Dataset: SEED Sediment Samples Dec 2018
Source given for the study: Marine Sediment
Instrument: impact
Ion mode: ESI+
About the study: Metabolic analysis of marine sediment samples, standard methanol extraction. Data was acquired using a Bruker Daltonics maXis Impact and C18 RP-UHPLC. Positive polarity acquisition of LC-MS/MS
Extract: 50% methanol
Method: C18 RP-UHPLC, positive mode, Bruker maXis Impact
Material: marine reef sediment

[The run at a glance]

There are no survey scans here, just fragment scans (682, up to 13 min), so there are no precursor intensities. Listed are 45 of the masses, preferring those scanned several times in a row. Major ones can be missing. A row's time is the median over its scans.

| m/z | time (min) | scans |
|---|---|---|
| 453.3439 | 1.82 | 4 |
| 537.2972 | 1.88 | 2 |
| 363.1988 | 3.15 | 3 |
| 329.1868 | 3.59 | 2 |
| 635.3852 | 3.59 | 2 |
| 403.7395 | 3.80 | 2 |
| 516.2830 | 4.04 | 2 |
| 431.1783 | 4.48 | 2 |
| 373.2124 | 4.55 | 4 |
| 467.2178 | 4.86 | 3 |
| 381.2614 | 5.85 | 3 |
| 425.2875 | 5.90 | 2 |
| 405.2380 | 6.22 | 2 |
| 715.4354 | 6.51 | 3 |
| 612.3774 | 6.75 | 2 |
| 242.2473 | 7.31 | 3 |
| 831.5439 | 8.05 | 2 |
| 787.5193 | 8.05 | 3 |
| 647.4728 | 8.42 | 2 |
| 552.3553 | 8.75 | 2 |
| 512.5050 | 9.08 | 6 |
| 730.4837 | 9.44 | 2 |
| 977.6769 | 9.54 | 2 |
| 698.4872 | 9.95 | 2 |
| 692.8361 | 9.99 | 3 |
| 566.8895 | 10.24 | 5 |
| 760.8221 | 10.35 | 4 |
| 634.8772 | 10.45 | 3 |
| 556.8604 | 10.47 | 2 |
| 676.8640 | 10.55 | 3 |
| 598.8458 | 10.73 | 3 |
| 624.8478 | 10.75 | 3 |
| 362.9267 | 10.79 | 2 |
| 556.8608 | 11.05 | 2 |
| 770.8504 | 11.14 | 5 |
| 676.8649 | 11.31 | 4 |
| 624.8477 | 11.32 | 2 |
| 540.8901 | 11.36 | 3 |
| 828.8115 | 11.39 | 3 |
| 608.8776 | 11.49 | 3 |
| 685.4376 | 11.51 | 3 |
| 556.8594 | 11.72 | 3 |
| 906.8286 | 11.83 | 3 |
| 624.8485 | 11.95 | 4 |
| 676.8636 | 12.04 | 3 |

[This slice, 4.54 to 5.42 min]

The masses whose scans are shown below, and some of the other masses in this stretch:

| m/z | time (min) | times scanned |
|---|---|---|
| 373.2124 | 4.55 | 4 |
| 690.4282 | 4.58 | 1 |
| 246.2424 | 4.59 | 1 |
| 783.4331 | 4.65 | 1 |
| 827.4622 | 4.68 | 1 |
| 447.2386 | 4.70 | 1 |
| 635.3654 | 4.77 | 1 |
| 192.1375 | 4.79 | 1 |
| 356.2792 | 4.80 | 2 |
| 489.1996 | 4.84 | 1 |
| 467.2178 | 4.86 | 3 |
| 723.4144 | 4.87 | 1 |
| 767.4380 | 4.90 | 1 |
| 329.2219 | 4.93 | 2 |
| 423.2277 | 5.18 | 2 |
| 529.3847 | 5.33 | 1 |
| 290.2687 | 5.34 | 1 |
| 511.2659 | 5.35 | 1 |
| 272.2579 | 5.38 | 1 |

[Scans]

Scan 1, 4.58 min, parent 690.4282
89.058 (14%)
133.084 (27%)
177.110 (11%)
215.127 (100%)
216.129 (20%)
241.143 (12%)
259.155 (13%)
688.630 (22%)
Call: Ion formula probably C31H64NO15+. Another ion of the same compound would help confirm this. (p = 0.68).
Assigned peaks: 259.155 = C13H23O5+; 241.143 = C13H21O4+; 215.127 = C11H19O4+

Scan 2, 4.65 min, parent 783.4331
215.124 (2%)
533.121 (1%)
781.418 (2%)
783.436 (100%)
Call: Ion formula probably C35H68NaO17+. Another ion of the same compound would help confirm this.

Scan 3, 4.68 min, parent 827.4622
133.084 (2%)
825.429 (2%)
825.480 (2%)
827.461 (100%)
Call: Ion formula probably C37H72NaO18+. Another ion of the same compound would help confirm this.

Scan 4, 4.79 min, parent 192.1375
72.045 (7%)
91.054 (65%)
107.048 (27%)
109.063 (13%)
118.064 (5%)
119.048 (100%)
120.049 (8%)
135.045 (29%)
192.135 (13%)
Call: Ion formula probably C12H18NO+. A better scan would help confirm this.

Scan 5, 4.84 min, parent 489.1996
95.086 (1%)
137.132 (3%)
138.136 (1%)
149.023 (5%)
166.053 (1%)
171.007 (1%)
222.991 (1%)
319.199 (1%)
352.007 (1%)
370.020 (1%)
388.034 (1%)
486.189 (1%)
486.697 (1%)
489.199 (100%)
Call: Ion C26H30N2NaO6+, likely [M+Na]+ of C26H30N2O6; structure open. Another ion of the same compound would help confirm this. (p = 0.87).
Assigned peaks: 489.199 = C26H30N2NaO6+ precursor; 149.023 = C8H5O3+; 137.132 = C10H17+

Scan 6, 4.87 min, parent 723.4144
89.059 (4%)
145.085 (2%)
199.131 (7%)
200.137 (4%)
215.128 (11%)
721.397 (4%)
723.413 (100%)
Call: Ion formula probably C35H63O15+. A better scan would help confirm this. (p = 0.69).
Assigned peaks: 723.413 = C35H63O15+ precursor; 215.128 = C11H19O4+; 145.085 = C7H13O3+; 89.059 = C4H9O2+

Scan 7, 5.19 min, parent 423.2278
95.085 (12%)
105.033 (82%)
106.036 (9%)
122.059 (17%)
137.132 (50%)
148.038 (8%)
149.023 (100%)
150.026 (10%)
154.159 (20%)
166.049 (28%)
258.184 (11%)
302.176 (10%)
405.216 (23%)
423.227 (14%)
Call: Ion C25H31N2O4+, likely [M+H]+ of C25H30N2O4; structure open. (p = 0.89).
Assigned peaks: 423.227 = C25H31N2O4+ precursor; 405.216 = C25H29N2O3+ (loss of H2O); 302.176 = C21H22N2+•; 258.184 = C17H24NO+; 166.049 = C8H8NO3+; 154.159 = C10H20N+; 149.023 = C8H5O3+; 148.038 = C8H6NO2+; 137.132 = C10H17+; 122.059 = C7H8NO+; 105.033 = C7H5O+; 95.085 = C7H11+

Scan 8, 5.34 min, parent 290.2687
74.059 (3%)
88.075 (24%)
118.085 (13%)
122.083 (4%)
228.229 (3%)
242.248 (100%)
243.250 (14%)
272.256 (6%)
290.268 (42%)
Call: Composition C16H36NO3+; not identified further. A better scan would help confirm this. (p = 0.92).
Assigned peaks: 290.268 = C16H36NO3+ precursor; 242.248 = C15H32NO+ (loss of CH4O2); 118.085 = C5H12NO2+; 88.075 = C4H10NO+

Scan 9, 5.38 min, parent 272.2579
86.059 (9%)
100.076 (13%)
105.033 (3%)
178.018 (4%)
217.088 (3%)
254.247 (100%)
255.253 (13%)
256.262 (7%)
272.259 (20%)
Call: Ion C16H34NO2+, likely [M+H]+ of C16H33NO2; structure open. (p = 0.80).
Assigned peaks: 272.259 = C16H34NO2+ precursor; 254.247 = C16H32NO+ (loss of H2O); 100.076 = C5H10NO+
Structure candidates for C16H33NO2 [M+H]+, most likely first: CCCCCCCCCCCCN1CCOC(O)C1 (in silico): 0.11; something else: 0.89

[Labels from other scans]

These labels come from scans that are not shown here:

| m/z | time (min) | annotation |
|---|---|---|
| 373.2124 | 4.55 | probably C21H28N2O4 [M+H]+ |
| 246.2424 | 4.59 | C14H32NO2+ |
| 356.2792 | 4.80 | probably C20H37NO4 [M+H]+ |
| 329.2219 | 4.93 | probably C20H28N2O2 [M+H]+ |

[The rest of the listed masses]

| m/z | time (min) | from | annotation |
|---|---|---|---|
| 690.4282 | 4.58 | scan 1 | tentatively C31H64NO15+ |
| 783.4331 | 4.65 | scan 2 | tentatively C35H68NaO17+ |
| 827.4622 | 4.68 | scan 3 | tentatively C37H72NaO18+ |
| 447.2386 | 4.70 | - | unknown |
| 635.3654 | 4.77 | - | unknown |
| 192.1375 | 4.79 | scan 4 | tentatively C12H18NO+ |
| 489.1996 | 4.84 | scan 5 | probably C26H30N2O6 [M+Na]+ |
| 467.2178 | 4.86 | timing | probably [M+H]+ of the molecule that gives 489.1996 (C26H30N2O6) |
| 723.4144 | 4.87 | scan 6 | tentatively C35H63O15+ |
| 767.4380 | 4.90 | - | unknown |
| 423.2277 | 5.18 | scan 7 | probably C25H30N2O4 [M+H]+ |
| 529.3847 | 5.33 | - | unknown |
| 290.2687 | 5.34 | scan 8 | probably C16H36NO3+ |
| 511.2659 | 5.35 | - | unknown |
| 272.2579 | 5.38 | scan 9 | probably C16H33NO2 [M+H]+ |

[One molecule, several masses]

- At 4.84 min, 2 masses probably come from one molecule, C26H30N2O6: 489.1996 [M+Na]+ and 467.2178 [M+H]+.